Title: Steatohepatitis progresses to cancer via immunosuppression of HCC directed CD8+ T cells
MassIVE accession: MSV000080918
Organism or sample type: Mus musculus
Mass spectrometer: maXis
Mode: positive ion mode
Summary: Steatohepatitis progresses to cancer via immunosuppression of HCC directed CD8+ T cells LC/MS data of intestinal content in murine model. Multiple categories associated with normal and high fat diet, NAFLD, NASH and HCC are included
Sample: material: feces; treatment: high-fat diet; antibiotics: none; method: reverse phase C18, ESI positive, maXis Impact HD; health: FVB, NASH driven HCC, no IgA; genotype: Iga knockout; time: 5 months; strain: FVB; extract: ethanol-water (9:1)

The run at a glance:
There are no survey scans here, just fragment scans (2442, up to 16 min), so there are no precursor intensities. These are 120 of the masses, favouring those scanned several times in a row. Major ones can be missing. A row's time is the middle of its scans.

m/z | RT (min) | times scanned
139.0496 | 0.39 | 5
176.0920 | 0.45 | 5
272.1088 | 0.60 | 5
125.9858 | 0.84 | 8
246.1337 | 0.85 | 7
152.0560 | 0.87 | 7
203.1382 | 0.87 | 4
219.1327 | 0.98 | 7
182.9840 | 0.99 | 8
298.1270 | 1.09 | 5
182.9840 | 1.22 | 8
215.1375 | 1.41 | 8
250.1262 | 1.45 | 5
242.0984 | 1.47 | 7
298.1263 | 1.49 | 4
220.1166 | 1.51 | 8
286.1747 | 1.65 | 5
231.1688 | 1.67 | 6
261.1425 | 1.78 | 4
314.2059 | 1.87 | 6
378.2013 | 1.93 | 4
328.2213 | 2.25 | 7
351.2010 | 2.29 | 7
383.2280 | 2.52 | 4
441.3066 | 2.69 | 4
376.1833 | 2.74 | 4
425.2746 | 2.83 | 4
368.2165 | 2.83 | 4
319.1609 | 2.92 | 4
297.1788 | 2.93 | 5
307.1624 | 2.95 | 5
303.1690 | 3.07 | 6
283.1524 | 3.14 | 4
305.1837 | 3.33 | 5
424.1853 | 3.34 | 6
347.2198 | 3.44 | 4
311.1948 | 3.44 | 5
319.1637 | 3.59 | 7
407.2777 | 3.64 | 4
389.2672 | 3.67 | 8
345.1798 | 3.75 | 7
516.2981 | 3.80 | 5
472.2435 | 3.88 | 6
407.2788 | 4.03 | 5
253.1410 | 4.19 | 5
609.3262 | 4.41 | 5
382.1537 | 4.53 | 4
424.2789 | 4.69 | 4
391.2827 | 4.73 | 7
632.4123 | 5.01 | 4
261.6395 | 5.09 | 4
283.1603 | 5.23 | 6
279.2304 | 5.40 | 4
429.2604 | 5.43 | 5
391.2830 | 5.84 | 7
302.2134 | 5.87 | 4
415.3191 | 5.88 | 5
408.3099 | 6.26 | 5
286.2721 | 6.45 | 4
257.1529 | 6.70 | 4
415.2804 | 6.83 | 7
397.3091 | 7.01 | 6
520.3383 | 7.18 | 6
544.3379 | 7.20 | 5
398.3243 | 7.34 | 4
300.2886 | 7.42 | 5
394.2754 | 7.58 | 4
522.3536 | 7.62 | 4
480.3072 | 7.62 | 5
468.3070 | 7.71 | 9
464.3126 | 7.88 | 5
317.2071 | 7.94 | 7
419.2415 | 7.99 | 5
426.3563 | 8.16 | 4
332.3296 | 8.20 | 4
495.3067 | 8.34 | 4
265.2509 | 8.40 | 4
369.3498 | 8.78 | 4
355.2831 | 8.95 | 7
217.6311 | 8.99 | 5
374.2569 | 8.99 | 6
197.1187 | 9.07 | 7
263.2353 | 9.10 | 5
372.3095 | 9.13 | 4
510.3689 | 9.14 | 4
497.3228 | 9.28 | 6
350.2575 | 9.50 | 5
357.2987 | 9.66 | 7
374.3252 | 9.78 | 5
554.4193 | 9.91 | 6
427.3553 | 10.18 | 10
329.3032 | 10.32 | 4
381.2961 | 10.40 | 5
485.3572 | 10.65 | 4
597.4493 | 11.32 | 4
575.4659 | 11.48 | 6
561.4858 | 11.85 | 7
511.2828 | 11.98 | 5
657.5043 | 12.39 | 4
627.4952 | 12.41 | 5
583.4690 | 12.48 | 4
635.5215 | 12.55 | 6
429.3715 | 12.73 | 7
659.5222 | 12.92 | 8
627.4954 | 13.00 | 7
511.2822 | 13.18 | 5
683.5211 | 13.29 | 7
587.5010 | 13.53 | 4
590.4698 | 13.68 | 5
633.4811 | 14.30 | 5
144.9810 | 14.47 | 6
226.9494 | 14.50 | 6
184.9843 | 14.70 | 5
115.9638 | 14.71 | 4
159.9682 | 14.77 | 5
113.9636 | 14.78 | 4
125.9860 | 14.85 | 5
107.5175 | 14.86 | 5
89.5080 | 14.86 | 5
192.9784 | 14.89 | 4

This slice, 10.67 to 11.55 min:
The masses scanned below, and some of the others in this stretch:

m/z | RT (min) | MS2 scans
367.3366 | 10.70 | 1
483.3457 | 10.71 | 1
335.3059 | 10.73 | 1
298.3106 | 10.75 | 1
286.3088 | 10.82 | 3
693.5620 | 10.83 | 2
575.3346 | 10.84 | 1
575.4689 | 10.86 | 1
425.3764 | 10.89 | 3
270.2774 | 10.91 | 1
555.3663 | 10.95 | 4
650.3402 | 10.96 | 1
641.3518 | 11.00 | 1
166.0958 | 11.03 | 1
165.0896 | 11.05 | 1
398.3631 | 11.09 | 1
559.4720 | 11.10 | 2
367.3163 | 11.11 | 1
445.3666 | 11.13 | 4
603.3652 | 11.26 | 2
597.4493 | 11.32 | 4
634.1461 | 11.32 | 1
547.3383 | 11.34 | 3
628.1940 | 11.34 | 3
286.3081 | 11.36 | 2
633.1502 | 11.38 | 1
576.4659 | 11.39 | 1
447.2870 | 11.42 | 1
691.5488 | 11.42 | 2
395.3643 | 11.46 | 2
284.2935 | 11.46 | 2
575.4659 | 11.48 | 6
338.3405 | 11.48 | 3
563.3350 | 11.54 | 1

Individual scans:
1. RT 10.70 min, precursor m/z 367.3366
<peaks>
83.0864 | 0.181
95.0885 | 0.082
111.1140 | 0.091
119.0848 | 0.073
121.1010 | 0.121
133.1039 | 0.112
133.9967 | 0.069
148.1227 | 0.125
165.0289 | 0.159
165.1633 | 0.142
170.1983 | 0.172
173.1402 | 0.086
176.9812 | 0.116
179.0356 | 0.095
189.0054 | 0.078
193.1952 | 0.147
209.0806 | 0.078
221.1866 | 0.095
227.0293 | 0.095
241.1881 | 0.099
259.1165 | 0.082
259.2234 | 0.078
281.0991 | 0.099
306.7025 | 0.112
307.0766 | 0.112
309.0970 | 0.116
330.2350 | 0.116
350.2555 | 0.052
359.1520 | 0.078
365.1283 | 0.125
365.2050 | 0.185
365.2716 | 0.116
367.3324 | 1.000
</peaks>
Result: Tentative composition C27H43+. A better scan would help confirm this.

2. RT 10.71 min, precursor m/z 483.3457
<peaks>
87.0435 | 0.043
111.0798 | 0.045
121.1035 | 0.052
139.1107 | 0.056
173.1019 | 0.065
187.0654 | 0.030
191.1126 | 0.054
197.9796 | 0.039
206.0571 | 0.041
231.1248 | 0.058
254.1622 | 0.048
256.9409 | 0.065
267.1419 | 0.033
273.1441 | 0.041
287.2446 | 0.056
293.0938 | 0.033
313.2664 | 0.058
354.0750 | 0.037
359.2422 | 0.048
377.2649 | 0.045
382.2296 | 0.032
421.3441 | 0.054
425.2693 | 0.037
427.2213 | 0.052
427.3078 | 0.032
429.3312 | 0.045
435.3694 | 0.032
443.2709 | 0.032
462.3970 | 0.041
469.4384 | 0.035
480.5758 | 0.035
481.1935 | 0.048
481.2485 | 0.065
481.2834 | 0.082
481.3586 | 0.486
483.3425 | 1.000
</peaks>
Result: Low-mass fragments fit 87.0435 C4H7O2+.

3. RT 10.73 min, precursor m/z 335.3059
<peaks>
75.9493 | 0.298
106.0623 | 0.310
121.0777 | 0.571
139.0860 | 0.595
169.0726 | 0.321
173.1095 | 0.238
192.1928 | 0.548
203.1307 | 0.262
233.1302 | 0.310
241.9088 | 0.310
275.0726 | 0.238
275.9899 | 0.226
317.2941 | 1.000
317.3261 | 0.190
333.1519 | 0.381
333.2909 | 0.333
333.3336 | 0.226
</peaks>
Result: Tentative composition C21H39N2O+. A better scan would help confirm this.

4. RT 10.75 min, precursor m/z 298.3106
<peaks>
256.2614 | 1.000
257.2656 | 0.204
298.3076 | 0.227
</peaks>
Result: Ion C19H40NO+, likely [M+H]+ of C19H39NO; structure open. A better scan would help confirm this. Estimated probability 0.79.
Peak assignments:
- 256.2614 = C16H34NO+ loss of C3H6
- 298.3076 = C19H40NO+ precursor

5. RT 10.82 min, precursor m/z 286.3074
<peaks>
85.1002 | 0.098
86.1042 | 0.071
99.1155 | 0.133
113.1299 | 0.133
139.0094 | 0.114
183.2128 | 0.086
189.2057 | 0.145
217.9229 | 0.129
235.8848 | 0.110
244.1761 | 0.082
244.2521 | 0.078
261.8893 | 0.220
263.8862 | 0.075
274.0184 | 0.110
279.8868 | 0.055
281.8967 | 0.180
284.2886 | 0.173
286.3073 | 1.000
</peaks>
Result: Tentative composition C18H40NO+. A better scan would help confirm this.

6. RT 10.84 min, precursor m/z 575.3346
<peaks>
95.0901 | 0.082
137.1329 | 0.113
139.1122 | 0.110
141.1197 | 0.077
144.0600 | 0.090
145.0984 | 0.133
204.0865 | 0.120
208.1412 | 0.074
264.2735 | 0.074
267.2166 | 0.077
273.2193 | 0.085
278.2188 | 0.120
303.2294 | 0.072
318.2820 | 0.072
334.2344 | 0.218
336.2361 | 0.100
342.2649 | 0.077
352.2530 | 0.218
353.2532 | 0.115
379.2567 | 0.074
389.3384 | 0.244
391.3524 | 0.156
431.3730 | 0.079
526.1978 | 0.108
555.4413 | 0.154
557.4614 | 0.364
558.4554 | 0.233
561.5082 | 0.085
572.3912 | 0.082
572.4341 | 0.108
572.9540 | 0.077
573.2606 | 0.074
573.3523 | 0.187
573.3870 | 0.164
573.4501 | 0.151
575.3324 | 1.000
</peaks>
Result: Low-mass fragments fit 139.1122 C9H15O+, 137.1329 C10H17+.

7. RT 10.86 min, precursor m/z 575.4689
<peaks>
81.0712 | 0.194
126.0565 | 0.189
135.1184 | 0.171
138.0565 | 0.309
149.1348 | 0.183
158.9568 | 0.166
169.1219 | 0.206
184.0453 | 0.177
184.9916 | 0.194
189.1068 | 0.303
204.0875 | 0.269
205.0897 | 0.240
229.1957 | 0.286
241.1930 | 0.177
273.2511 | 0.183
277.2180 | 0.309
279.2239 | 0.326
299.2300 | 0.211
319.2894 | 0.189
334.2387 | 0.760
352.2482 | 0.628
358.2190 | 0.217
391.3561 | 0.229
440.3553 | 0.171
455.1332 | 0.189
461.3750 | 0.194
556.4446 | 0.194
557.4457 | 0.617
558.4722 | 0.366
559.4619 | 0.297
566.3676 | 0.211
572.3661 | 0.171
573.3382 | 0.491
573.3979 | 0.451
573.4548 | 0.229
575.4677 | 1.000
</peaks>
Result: Tentative composition C36H63O5+. A better scan would help confirm this. Some main peaks are unassigned, so the spectrum may be mixed.

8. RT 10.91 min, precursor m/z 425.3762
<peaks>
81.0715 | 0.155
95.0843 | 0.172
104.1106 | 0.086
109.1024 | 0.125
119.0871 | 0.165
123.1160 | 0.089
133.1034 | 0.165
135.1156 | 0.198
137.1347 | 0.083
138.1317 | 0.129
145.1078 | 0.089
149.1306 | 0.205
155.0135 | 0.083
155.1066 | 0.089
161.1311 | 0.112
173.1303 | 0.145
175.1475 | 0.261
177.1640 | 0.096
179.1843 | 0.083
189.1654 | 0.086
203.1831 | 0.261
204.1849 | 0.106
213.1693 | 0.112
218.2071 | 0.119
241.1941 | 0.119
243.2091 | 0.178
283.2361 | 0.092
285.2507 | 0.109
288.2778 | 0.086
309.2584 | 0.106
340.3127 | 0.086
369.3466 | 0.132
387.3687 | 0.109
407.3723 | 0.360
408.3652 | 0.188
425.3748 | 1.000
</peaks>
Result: Ion formula C30H49O+; adduct and structure open.

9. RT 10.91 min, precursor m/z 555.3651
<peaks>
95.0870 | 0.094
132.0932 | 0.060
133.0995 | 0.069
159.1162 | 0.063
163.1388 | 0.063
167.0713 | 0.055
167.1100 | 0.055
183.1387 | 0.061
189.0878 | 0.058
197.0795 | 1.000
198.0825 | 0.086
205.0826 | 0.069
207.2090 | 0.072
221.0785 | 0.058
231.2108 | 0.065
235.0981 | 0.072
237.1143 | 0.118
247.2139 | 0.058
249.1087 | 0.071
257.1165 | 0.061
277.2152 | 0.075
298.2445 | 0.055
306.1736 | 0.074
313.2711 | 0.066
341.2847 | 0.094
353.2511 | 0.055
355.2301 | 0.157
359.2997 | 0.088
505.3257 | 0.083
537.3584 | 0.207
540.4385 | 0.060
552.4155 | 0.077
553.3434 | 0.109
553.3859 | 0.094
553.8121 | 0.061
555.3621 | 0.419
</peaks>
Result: Tentative composition C34H51O6+. Estimated probability 0.83.
Peak assignments:
- 133.0995 = C10H13+
- 159.1162 = C12H15+
- 183.1387 = C11H19O2+
- 197.0795 = C10H13O4+
- 207.2090 = C15H27+
- 221.0785 = C12H13O4+
- 231.2108 = C17H27+
- 249.1087 = C14H17O4+
- 257.1165 = C16H17O3+
- 277.2152 = C18H29O2+
- 313.2711 = C19H37O3+
- 341.2847 = C24H37O+
- 505.3257 = C33H45O4+
- 537.3584 = C34H49O5+ loss of H2O
- 555.3621 = C34H51O6+ precursor

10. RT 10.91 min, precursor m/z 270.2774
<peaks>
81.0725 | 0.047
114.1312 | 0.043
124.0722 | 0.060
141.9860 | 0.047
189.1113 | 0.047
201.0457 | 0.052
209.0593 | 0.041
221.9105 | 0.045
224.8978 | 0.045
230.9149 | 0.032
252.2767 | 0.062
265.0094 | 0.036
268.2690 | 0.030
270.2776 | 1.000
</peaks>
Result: Ion formula C17H36NO+; adduct and structure open. A better scan would help confirm this.

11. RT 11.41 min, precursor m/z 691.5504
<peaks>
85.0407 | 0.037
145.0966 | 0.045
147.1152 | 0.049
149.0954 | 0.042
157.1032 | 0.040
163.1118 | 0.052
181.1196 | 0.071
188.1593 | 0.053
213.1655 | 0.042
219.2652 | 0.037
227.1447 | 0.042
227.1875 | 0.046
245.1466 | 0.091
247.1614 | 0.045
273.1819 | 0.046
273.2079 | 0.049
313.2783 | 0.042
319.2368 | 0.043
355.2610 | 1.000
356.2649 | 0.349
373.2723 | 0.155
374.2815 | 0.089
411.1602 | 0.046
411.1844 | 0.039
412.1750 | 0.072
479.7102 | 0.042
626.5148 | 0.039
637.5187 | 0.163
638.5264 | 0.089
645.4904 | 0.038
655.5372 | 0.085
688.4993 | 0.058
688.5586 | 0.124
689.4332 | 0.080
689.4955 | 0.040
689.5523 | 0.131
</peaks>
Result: Tentative composition C42H75O7+. A better scan would help confirm this. Estimated probability 0.73.
Peak assignments:
- 147.1152 = C11H15+
- 149.0954 = C10H13O+
- 163.1118 = C11H15O+
- 181.1196 = C11H17O2+
- 273.1819 = C18H25O2+
- 355.2610 = C24H35O2+
- 373.2723 = C24H37O3+
- 637.5187 = C42H69O4+ loss of 3 H2O

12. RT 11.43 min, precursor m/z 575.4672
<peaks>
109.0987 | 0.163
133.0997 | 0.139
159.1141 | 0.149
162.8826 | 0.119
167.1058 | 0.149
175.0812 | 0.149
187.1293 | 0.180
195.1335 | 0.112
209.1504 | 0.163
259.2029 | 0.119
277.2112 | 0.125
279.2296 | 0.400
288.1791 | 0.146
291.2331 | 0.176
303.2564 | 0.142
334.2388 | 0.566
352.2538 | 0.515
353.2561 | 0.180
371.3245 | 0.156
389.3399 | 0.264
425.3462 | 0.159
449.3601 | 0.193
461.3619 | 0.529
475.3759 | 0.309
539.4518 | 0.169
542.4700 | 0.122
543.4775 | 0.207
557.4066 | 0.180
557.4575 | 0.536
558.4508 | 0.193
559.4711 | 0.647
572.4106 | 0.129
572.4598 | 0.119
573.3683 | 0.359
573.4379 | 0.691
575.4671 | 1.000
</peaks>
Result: Tentative composition C36H63O5+. A better scan would help confirm this.

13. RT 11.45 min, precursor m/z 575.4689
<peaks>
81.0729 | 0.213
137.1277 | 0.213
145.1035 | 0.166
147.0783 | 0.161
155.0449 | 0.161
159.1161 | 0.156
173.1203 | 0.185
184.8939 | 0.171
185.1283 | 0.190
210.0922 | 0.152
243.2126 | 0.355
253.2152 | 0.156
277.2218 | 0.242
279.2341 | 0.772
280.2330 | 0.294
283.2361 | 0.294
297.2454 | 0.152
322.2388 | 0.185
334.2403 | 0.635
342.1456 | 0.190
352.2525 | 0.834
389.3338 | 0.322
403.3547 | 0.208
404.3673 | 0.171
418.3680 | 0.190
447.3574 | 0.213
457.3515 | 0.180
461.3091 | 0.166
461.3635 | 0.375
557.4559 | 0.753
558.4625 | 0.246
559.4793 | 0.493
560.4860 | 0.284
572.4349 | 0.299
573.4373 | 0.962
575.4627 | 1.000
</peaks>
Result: Tentative composition C36H63O5+. A better scan would help confirm this. Some main peaks are unassigned, so the spectrum may be mixed.

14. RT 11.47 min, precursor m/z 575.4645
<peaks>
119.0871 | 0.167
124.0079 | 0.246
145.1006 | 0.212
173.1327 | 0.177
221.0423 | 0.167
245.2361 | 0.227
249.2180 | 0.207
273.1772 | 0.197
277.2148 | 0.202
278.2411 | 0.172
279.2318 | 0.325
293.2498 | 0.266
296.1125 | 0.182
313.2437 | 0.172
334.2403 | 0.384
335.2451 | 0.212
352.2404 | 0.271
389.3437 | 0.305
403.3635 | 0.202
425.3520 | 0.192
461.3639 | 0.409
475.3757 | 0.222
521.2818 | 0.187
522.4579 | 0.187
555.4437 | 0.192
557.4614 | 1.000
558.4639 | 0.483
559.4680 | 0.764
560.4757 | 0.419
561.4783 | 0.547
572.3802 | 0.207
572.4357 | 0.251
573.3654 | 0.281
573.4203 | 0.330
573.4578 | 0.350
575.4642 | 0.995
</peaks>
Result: Tentative composition C36H63O5+. A better scan would help confirm this.

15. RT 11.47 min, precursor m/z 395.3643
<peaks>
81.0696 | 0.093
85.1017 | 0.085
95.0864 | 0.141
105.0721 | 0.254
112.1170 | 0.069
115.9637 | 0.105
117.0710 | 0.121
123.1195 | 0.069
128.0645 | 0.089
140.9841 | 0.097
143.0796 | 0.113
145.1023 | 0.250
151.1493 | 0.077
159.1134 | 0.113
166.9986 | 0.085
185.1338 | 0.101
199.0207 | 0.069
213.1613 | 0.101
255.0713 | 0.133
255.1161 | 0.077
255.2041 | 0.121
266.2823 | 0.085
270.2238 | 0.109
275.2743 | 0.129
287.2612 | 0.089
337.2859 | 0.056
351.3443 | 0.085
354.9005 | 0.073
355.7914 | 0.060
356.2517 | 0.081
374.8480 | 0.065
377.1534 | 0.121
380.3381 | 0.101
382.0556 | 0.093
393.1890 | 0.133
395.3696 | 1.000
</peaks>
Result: Low-mass fragments fit 95.0864 C7H11+, 85.1017 C6H13+, 81.0696 C6H9+.

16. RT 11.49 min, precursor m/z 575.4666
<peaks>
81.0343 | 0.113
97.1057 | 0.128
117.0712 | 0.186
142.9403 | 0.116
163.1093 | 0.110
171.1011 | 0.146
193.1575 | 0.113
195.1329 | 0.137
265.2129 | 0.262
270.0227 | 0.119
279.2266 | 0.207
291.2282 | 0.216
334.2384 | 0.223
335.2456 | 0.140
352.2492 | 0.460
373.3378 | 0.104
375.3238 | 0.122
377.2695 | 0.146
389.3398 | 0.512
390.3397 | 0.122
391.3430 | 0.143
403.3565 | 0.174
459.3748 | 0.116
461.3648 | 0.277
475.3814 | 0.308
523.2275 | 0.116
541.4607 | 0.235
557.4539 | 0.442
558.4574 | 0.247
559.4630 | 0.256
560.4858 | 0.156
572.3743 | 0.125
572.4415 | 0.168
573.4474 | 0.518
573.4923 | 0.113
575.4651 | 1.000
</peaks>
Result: Tentative composition C36H63O5+. A better scan would help confirm this.

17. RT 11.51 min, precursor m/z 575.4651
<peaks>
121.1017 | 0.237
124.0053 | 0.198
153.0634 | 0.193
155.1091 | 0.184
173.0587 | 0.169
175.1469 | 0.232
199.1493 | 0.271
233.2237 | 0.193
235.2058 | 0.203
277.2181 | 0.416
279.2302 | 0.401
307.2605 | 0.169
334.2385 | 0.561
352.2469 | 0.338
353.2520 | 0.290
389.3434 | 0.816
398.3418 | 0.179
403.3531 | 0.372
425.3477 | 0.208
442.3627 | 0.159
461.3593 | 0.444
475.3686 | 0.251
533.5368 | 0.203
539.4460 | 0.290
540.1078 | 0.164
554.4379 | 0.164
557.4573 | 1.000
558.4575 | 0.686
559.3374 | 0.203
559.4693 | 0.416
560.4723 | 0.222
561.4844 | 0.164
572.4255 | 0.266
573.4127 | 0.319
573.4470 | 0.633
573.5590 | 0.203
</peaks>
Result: Tentative composition C36H63O5+.

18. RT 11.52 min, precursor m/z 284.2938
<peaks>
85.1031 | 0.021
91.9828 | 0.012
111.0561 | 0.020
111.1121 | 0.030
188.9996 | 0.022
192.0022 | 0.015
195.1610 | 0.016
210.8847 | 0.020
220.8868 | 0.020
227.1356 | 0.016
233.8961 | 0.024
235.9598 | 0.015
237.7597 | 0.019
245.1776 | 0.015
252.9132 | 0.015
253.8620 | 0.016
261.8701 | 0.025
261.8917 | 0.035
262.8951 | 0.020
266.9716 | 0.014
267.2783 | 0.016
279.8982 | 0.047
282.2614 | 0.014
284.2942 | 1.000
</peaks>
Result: Tentative composition C18H38NO+.

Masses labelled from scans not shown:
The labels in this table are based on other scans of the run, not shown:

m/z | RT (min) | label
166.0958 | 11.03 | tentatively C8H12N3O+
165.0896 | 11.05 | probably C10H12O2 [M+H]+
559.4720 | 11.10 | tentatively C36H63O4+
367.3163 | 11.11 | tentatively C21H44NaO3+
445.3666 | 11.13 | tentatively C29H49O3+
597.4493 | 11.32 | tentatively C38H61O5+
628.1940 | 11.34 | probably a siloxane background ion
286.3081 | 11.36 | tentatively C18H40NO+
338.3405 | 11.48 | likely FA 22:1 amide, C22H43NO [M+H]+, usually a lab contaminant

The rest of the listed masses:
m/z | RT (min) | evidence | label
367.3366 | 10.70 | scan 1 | tentatively C27H43+
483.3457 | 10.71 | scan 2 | unknown
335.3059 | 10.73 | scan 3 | tentatively C21H39N2O+
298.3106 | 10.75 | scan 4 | probably C19H39NO [M+H]+
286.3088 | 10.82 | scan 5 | tentatively C18H40NO+
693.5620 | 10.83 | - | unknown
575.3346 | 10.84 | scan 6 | unknown
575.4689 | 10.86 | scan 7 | tentatively C36H63O5+ (the spectrum may be mixed)
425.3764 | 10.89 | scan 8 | probably C30H49O+
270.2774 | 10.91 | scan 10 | probably C17H36NO+
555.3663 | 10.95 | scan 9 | tentatively C34H51O6+
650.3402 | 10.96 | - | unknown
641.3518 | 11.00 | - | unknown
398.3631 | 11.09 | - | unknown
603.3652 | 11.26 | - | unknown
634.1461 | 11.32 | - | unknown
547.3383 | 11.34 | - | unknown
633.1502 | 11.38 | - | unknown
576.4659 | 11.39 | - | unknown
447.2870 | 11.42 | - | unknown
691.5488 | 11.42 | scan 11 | tentatively C42H75O7+
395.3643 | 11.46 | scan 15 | unknown
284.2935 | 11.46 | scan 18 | tentatively C18H38NO+
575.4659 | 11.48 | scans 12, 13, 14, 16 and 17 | tentatively C36H63O5+
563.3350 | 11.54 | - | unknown